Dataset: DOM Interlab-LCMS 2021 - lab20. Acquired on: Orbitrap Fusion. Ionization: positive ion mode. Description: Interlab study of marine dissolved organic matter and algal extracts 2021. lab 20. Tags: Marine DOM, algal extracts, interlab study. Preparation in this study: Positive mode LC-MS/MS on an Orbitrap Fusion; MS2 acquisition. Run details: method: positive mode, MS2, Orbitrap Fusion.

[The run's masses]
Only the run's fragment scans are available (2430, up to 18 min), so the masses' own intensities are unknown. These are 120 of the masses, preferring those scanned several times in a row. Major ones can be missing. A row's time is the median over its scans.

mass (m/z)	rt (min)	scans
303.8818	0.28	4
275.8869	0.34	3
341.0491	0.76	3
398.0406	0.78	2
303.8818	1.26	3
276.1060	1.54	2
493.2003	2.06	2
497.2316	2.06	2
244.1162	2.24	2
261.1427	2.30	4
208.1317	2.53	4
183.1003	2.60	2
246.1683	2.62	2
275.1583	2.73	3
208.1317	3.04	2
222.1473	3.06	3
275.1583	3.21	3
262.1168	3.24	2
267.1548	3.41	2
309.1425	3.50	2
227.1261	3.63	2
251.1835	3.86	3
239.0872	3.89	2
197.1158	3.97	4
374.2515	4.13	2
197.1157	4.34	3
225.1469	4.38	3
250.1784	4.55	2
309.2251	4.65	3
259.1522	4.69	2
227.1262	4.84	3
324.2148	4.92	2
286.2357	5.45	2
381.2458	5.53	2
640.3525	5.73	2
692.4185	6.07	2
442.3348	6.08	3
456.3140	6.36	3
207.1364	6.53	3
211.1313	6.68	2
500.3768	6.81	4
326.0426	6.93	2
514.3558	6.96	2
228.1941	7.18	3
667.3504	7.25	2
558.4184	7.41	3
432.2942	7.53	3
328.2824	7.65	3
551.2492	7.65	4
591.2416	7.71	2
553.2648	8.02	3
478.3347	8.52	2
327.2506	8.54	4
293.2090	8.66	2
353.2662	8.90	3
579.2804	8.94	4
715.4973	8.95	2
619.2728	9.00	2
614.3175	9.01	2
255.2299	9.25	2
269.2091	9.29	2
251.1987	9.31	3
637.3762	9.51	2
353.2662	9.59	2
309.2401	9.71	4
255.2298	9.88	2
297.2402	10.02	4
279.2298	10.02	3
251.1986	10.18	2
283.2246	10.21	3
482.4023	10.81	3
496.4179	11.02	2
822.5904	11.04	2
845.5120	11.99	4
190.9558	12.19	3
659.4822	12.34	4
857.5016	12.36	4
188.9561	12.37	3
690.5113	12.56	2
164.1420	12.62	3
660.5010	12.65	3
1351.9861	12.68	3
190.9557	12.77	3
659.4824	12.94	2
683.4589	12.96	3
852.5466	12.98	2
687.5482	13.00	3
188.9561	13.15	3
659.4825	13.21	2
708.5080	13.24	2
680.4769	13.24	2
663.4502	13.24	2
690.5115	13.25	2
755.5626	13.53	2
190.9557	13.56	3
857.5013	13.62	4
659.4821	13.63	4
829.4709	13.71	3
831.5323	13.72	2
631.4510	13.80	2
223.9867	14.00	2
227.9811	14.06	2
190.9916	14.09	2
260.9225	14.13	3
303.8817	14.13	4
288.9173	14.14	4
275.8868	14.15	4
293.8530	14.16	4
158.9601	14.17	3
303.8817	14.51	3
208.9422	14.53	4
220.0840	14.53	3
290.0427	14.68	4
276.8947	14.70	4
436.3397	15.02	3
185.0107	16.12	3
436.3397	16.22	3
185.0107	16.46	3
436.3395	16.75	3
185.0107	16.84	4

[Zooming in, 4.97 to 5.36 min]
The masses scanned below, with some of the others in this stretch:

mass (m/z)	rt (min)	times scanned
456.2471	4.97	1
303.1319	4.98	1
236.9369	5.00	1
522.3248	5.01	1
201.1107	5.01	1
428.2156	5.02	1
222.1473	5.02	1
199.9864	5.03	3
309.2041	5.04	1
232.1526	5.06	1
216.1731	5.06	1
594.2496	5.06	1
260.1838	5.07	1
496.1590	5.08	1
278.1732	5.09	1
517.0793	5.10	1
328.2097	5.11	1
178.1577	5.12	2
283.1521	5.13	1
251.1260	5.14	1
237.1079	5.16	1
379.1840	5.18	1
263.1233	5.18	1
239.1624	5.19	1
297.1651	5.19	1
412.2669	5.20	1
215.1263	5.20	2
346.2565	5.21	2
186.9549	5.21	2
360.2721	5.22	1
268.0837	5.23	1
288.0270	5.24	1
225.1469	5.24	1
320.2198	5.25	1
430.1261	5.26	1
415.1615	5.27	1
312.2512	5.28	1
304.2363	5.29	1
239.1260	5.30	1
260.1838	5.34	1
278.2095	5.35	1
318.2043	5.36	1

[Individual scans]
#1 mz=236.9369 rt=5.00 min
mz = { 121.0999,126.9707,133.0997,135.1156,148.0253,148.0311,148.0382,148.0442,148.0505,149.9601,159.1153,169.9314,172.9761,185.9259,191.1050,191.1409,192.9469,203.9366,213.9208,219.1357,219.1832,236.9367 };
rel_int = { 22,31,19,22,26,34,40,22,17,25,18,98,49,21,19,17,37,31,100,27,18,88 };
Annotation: Reads as inorganic or metal-containing ion.

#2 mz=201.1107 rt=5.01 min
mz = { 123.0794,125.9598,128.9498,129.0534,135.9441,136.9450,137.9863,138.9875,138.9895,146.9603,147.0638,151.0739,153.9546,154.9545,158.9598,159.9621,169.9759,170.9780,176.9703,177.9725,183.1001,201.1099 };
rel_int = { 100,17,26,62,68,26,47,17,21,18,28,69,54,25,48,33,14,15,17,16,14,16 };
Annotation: Ion C10H17O4+, likely [M+H]+ of C10H16O4; structure open. Some main peaks are unassigned, so the spectrum may be mixed.

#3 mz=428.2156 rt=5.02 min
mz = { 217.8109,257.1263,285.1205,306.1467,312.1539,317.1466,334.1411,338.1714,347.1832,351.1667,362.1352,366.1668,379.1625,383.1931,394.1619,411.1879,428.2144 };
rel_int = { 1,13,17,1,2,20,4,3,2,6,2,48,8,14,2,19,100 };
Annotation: Ion formula C23H30N3O5+; adduct and structure open.
Fragment ions:
  m/z 428.2144 C23H30N3O5+ precursor
  m/z 411.1879 C23H27N2O5+ (loss of NH3)
  m/z 383.1931 C22H27N2O4+ (loss of CH3NO)
  m/z 379.1625 C22H23N2O4+
  m/z 366.1668 C22H24NO4+ (loss of CH6N2O)
  m/z 351.1667 C21H23N2O3+ (loss of C2H7NO2)
  m/z 338.1714 C21H24NO3+ (loss of C2H6N2O2)
  m/z 334.1411 C21H20NO3+
  m/z 317.1466 C17H21N2O4+
  m/z 285.1205 C16H17N2O3+
  m/z 257.1263 C15H17N2O2+

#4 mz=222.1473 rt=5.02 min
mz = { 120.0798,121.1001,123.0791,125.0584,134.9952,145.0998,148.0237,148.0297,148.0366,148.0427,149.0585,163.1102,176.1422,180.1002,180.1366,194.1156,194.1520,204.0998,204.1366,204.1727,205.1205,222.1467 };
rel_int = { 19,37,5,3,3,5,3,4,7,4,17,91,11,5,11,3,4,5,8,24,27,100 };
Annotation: Ion formula C13H20NO2+; adduct and structure open.
Fragment ions:
  m/z 222.1467 C13H20NO2+ precursor
  m/z 205.1205 C13H17O2+ (loss of NH3)
  m/z 204.1366 C13H18NO+ (loss of H2O)
  m/z 194.1520 C12H20NO+ (loss of CO)
  m/z 180.1366 C11H18NO+ (loss of C2H2O)
  m/z 180.1002 C10H14NO2+ (loss of C3H6)
  m/z 176.1422 C12H18N+ (loss of CH2O2)
  m/z 163.1102 C11H15O+ (loss of C2H5NO)
  m/z 149.0585 C9H9O2+ (loss of C4H11N)
  m/z 145.0998 C11H13+ (loss of C2H7NO2)
  m/z 123.0791 C8H11O+ (loss of C5H9NO)
  m/z 121.1001 C9H13+
  m/z 120.0798 C8H10N+

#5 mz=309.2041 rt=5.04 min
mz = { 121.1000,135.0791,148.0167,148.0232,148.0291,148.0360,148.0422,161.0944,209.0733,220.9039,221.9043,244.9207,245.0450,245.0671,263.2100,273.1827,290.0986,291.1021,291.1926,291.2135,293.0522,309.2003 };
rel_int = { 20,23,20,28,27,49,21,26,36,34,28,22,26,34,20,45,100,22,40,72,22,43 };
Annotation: Best ion formula, uncertain: C18H29O4+.

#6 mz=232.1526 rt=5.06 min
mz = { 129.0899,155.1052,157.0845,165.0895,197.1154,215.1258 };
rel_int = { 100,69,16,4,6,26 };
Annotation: Ion formula C11H22NO4+; adduct and structure open.
Fragment ions:
  m/z 215.1258 C11H19O4+ (loss of NH3)
  m/z 197.1154 C11H17O3+ (loss of H2O + NH3)
  m/z 157.0845 C8H13O3+ (loss of C3H9NO)
  m/z 155.1052 C9H15O2+ (loss of C2H7NO2)
  m/z 129.0899 C7H13O2+

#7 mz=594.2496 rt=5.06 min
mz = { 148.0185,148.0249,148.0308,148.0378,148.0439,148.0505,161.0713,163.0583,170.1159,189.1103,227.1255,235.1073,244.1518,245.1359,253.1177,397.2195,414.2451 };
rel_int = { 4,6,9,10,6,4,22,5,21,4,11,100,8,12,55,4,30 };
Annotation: Low-mass fragments fit 170.1159 C9H16NO2+, 163.0583 C6H11O5+.

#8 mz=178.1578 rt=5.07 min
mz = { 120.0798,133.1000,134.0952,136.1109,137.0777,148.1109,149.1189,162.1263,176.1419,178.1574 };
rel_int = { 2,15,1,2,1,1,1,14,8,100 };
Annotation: Ion C12H20N+, likely [M+H]+ of C12H19N; structure open. Likely class: Benzene and substituted derivatives.
Fragment ions:
  m/z 178.1574 C12H20N+ precursor
  m/z 162.1263 C11H16N+ (loss of CH4)
  m/z 148.1109 C10H14N+ (loss of C2H6)
  m/z 136.1109 C9H14N+ (loss of C3H6)
  m/z 134.0952 C9H12N+ (loss of C3H8)
  m/z 133.1000 C10H13+ (loss of C2H7N)
  m/z 120.0798 C8H10N+ (loss of C4H10)
Candidates for C12H19N [M+H]+, with the chance of each:
  2,6-Diisopropylaniline, CC(C)c1cccc(C(C)C)c1N: 0.31
  other: 0.69

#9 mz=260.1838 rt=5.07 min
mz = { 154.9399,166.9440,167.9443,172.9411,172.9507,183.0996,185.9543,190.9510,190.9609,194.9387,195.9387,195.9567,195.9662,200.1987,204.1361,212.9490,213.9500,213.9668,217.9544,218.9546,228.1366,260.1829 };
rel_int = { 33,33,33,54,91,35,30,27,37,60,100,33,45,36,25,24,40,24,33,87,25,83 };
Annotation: Best ion formula, uncertain: C13H26NO4+. This spectrum alone may not be enough to confirm it. Some main peaks are unassigned, so the spectrum may be mixed.

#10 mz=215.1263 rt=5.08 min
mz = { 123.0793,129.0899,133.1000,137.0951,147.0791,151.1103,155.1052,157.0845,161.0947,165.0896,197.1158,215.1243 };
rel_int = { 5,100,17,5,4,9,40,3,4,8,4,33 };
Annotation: Ion formula C11H19O4+; adduct and structure open.
Fragment ions:
  m/z 215.1243 C11H19O4+ precursor
  m/z 197.1158 C11H17O3+ (loss of H2O)
  m/z 165.0896 C10H13O2+
  m/z 161.0947 C11H13O+ (loss of 3 H2O)
  m/z 155.1052 C9H15O2+ (loss of C2H4O2)
  m/z 151.1103 C10H15O+ (loss of CH2O2 + H2O)
  m/z 137.0951 C9H13O+ (loss of C2H6O3)
  m/z 133.1000 C10H13+
  m/z 129.0899 C7H13O2+ (loss of C4H6O2)
  m/z 123.0793 C8H11O+ (loss of C3H8O3)

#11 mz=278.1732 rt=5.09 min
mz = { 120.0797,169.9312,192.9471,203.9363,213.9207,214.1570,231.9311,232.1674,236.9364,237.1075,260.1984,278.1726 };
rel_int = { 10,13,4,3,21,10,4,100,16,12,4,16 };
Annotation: Ion C16H24NO3+, likely [M+H]+ of C16H23NO3; structure open. Likely class: Carboxylic acids and derivatives.
Fragment ions:
  m/z 278.1726 C16H24NO3+ precursor
  m/z 232.1674 C15H22NO+ (loss of CH2O2)
  m/z 214.1570 C15H20N+ (loss of CH2O2 + H2O)
  m/z 120.0797 C8H10N+

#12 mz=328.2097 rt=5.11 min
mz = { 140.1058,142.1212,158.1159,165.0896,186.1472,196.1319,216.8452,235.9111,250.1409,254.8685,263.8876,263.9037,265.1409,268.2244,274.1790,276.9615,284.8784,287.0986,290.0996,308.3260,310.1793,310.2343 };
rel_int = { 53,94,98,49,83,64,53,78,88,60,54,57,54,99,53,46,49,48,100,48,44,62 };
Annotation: Losses from the precursor: 3 H2O to 274.1790. Low-mass fragments fit 165.0896 C10H13O2+, 158.1159 C8H16NO2+, 142.1212 C8H16NO+, 140.1058 C8H14NO+.

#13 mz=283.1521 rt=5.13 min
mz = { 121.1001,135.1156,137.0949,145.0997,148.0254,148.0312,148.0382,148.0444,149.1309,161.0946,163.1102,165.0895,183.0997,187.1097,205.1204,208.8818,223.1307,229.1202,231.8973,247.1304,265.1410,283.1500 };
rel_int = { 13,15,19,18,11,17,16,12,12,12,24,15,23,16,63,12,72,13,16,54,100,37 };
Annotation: Ion C15H23O5+, likely [M+H]+ of C15H22O5; structure open.
Fragment ions:
  m/z 283.1500 C15H23O5+ precursor
  m/z 265.1410 C15H21O4+ (loss of H2O)
  m/z 247.1304 C15H19O3+ (loss of 2 H2O)
  m/z 229.1202 C15H17O2+ (loss of 3 H2O)
  m/z 223.1307 C13H19O3+ (loss of C2H4O2)
  m/z 205.1204 C13H17O2+ (loss of C2H6O3)
  m/z 187.1097 C13H15O+
  m/z 183.0997 C10H15O3+
  m/z 165.0895 C10H13O2+
  m/z 163.1102 C11H15O+
  m/z 161.0946 C11H13O+
  m/z 149.1309 C11H17+
  m/z 145.0997 C11H13+
  m/z 137.0949 C9H13O+
  m/z 135.1156 C10H15+
  m/z 121.1001 C9H13+
Candidates for C15H22O5 [M+H]+, with the chance of each:
  artemisinin, CC1CCC2C(C)C(=O)OC3OC4(C)CCC1C32OO4: 0.45
  CCC1C(=O)OC2OC3(C)CCC4CCCC1C42OO3: 0.08
  CC1CCC2C(C)(C=O)OC3OC4(C)CCC1C32OO4: 0.08
  CC1CCC2C3(COC4OC5(C)CCC1C42OO5)CO3: 0.07
  CC1CCC2CC(=O)OC3(C)OC4(C)CCC1C23OO4: 0.07
  other: 0.25

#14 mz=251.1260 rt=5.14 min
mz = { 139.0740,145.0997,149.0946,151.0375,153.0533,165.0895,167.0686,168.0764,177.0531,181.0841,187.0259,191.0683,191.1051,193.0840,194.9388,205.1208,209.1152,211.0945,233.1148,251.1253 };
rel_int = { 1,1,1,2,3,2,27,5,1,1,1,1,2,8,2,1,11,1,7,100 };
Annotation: Ion C14H19O4+, likely [M+H]+ of C14H18O4; structure open.
Fragment ions:
  m/z 251.1253 C14H19O4+ precursor
  m/z 233.1148 C14H17O3+ (loss of H2O)
  m/z 209.1152 C12H17O3+ (loss of C2H2O)
  m/z 193.0840 C11H13O3+ (loss of C3H6O)
  m/z 191.1051 C12H15O2+ (loss of C2H4O2)
  m/z 191.0683 C11H11O3+ (loss of C3H8O)
  m/z 181.0841 C10H13O3+ (loss of C4H6O)
  m/z 177.0531 C10H9O3+ (loss of C4H10O)
  m/z 168.0764 C9H12O3+•
  m/z 167.0686 C9H11O3+ (loss of C5H8O)
  m/z 165.0895 C10H13O2+ (loss of C4H6O2)
  m/z 153.0533 C8H9O3+ (loss of C6H10O)
  m/z 151.0375 C8H7O3+
  m/z 145.0997 C11H13+

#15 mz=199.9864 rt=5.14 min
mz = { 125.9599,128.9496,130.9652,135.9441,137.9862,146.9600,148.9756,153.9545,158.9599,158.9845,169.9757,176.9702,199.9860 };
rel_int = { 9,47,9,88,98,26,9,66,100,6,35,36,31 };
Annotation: Reads as inorganic or metal-containing ion.

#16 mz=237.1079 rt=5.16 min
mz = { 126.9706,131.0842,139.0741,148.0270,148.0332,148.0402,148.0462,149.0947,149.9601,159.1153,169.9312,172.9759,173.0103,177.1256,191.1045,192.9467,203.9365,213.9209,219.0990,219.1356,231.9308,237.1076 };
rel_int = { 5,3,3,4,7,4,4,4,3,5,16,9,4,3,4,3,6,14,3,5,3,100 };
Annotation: Ion formula C11H18NaO4+; adduct and structure open. Another ion of the same compound would help confirm this.

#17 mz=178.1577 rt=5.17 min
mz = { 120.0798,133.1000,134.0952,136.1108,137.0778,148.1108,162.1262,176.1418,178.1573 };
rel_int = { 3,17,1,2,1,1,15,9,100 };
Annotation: Ion C12H20N+, likely [M+H]+ of C12H19N; structure open. Likely class: Benzene and substituted derivatives.
Fragment ions:
  m/z 178.1573 C12H20N+ precursor
  m/z 162.1262 C11H16N+ (loss of CH4)
  m/z 148.1108 C10H14N+ (loss of C2H6)
  m/z 136.1108 C9H14N+ (loss of C3H6)
  m/z 134.0952 C9H12N+ (loss of C3H8)
  m/z 133.1000 C10H13+ (loss of C2H7N)
  m/z 120.0798 C8H10N+ (loss of C4H10)
Candidates for C12H19N [M+H]+, with the chance of each:
  2,6-Diisopropylaniline, CC(C)c1cccc(C(C)C)c1N: 0.31
  other: 0.69

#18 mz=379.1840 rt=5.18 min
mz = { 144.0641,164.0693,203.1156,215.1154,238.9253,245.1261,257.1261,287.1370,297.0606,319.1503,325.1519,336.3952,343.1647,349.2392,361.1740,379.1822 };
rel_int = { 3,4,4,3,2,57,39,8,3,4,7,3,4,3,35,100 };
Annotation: Ion C19H27N2O6+, likely [M+H]+ of C19H26N2O6; structure open.
Fragment ions:
  m/z 379.1822 C19H27N2O6+ precursor
  m/z 325.1519 C19H21N2O3+ (loss of 3 H2O)
  m/z 319.1503 C18H23O5+ (loss of CH4N2O)
  m/z 287.1370 C16H19N2O3+ (loss of C3H8O3)
  m/z 257.1261 C15H17N2O2+
  m/z 245.1261 C14H17N2O2+
  m/z 215.1154 C13H15N2O+
  m/z 203.1156 C12H15N2O+
  m/z 164.0693 C9H10NO2+
  m/z 144.0641 C6H10NO3+
Candidates for C19H26N2O6 [M+H]+, with the chance of each:
  Cc1cc2c3c(c1C)C(C)CCn3c(=O)c(=O)n2CC(O)C(O)C(O)CO: 0.43
  CC(O)C(O)C(O)C(O)C1N2CC3(C)CN1CC1(C=C(C=O)C(=O)C=C31)C2 (in silico): 0.05
  other: 0.52

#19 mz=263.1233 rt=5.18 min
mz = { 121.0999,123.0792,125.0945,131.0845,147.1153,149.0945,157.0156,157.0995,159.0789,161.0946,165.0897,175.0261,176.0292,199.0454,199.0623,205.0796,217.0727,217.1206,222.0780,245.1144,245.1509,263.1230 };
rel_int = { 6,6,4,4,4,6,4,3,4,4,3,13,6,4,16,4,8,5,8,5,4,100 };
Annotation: Low-mass fragments fit 165.0897 C10H13O2+, 149.0945 C10H13O+, 147.1153 C11H15+, 125.0945 C8H13O+, 123.0792 C8H11O+, 121.0999 C9H13+.

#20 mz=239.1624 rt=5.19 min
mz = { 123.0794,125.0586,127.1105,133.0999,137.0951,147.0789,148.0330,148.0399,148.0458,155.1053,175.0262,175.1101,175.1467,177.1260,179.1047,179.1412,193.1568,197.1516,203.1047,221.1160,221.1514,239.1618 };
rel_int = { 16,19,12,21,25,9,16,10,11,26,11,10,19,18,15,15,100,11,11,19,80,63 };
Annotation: Ion formula C14H23O3+; adduct and structure open.
Fragment ions:
  m/z 239.1618 C14H23O3+ precursor
  m/z 221.1514 C14H21O2+ (loss of H2O)
  m/z 197.1516 C12H21O2+ (loss of C2H2O)
  m/z 193.1568 C13H21O+ (loss of CH2O2)
  m/z 179.1412 C12H19O+ (loss of C2H4O2)
  m/z 179.1047 C11H15O2+ (loss of C3H8O)
  m/z 177.1260 C12H17O+ (loss of C2H6O2)
  m/z 175.1467 C13H19+ (loss of CH2O2 + H2O)
  m/z 175.1101 C12H15O+
  m/z 155.1053 C9H15O2+ (loss of C5H8O)
  m/z 137.0951 C9H13O+
  m/z 133.0999 C10H13+
  m/z 127.1105 C8H15O+
  m/z 125.0586 C7H9O2+
  m/z 123.0794 C8H11O+

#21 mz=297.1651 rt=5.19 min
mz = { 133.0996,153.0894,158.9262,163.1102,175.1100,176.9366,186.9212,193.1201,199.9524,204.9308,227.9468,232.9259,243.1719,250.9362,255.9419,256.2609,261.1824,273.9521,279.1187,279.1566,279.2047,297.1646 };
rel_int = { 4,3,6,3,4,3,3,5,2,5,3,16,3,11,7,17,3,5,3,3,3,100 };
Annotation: Low-mass fragments fit 133.0996 C10H13+.

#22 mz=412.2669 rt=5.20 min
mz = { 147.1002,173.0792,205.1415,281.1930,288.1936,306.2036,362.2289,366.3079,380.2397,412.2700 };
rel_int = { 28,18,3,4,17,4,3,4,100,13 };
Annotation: Losses from the precursor: CH4O to 380.2397. Low-mass fragments fit 173.0792 C8H13O4+, 147.1002 C7H15O3+. Tentative formulas, best first: C22H38NO6+, score 0.42.

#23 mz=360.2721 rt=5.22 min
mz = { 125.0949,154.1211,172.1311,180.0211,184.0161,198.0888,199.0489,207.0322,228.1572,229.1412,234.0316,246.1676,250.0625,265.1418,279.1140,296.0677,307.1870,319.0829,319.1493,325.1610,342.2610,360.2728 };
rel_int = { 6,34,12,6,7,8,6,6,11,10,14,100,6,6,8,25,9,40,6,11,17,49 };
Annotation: Best ion formula, uncertain: C19H38NO5+. Likely class: Piperidines.
Fragment ions:
  m/z 360.2728 C19H38NO5+ precursor
  m/z 342.2610 C19H36NO4+ (loss of H2O)
  m/z 246.1676 C12H24NO4+
  m/z 229.1412 C12H21O4+
  m/z 228.1572 C12H22NO3+
  m/z 172.1311 C9H18NO2+
  m/z 154.1211 C9H16NO+
  m/z 125.0949 C8H13O+
Candidates for C19H37NO5 [M+H]+, with the chance of each:
  CC1CCCCC1OCCCCCCN1CC(O)C(O)C(O)C1CO: 0.19
  CC1CCC(OCCCCCCN2CC(O)C(O)C(O)C2CO)CC1: 0.14
  CC1CCCC(OCCCCCCN2CC(O)C(O)C(O)C2CO)C1: 0.10
  OCC1C(O)C(O)C(O)CN1CCCCCCOC1CCCCCC1: 0.05
  other: 0.52

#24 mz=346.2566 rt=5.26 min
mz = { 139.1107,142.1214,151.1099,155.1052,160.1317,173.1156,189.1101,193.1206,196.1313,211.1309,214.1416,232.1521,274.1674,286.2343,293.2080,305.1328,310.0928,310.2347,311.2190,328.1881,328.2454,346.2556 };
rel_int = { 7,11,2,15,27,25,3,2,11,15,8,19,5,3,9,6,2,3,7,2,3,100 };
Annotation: Ion C18H36NO5+, likely [M+H]+ of C18H35NO5; structure open.
Fragment ions:
  m/z 346.2556 C18H36NO5+ precursor
  m/z 328.2454 C18H34NO4+ (loss of H2O)
  m/z 311.2190 C18H31O4+ (loss of H2O + NH3)
  m/z 310.2347 C18H32NO3+ (loss of 2 H2O)
  m/z 293.2080 C18H29O3+ (loss of 2 H2O + NH3)
  m/z 286.2343 C16H32NO3+ (loss of C2H4O2)
  m/z 232.1521 C11H22NO4+
  m/z 214.1416 C11H20NO3+
  m/z 189.1101 C9H17O4+
  m/z 173.1156 C9H17O3+
  m/z 160.1317 C8H18NO2+
  m/z 155.1052 C9H15O2+
  m/z 151.1099 C10H15O+
  m/z 142.1214 C8H16NO+
  m/z 139.1107 C9H15O+

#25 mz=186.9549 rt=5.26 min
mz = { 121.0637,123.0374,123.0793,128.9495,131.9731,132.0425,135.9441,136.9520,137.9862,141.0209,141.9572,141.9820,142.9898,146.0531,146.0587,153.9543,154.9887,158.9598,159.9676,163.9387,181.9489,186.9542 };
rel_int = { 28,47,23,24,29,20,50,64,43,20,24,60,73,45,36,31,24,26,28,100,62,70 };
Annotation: Reads as inorganic or metal-containing ion.

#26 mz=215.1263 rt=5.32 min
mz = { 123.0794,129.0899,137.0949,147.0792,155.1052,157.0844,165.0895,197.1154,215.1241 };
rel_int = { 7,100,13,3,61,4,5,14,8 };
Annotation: Ion formula C11H19O4+; adduct and structure open.
Fragment ions:
  m/z 215.1241 C11H19O4+ precursor
  m/z 197.1154 C11H17O3+ (loss of H2O)
  m/z 165.0895 C10H13O2+
  m/z 155.1052 C9H15O2+ (loss of C2H4O2)
  m/z 137.0949 C9H13O+ (loss of C2H6O3)
  m/z 129.0899 C7H13O2+ (loss of C4H6O2)
  m/z 123.0794 C8H11O+ (loss of C3H8O3)

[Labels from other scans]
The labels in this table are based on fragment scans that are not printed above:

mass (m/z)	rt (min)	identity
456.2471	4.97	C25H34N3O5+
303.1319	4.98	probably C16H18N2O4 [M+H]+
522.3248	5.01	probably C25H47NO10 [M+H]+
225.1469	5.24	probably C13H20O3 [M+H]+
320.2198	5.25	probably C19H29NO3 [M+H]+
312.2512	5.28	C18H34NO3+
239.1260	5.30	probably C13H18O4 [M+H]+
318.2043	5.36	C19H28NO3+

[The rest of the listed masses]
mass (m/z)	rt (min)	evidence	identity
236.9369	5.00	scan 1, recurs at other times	probably an inorganic or metal-containing ion (perhaps background, or a peak's tail)
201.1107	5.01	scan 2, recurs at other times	probably C10H16O4 [M+H]+ (the spectrum may be mixed) (perhaps background, or a peak's tail)
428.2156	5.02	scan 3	C23H30N3O5+
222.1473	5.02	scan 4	C13H20NO2+
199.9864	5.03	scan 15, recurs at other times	probably an inorganic or metal-containing ion (perhaps background, or a peak's tail)
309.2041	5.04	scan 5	tentatively C18H29O4+
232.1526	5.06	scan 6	C11H22NO4+
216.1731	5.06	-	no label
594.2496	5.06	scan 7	no label
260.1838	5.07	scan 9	tentatively C13H26NO4+ (the spectrum may be mixed)
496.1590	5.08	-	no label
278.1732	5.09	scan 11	probably C16H23NO3 [M+H]+
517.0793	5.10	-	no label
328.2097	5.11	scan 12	no label
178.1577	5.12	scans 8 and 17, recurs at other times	probably C12H19N [M+H]+ (perhaps background, or a peak's tail)
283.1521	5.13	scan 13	probably C15H22O5 [M+H]+
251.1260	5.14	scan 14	probably C14H18O4 [M+H]+
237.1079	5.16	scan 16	probably C11H18NaO4+
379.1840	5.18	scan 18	probably C19H26N2O6 [M+H]+
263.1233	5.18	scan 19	no label
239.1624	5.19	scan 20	C14H23O3+
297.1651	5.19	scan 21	no label
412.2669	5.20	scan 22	no label
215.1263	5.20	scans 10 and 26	C11H19O4+
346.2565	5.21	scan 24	probably C18H35NO5 [M+H]+
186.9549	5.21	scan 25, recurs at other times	probably an inorganic or metal-containing ion (perhaps background, or a peak's tail)
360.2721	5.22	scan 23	tentatively C19H38NO5+
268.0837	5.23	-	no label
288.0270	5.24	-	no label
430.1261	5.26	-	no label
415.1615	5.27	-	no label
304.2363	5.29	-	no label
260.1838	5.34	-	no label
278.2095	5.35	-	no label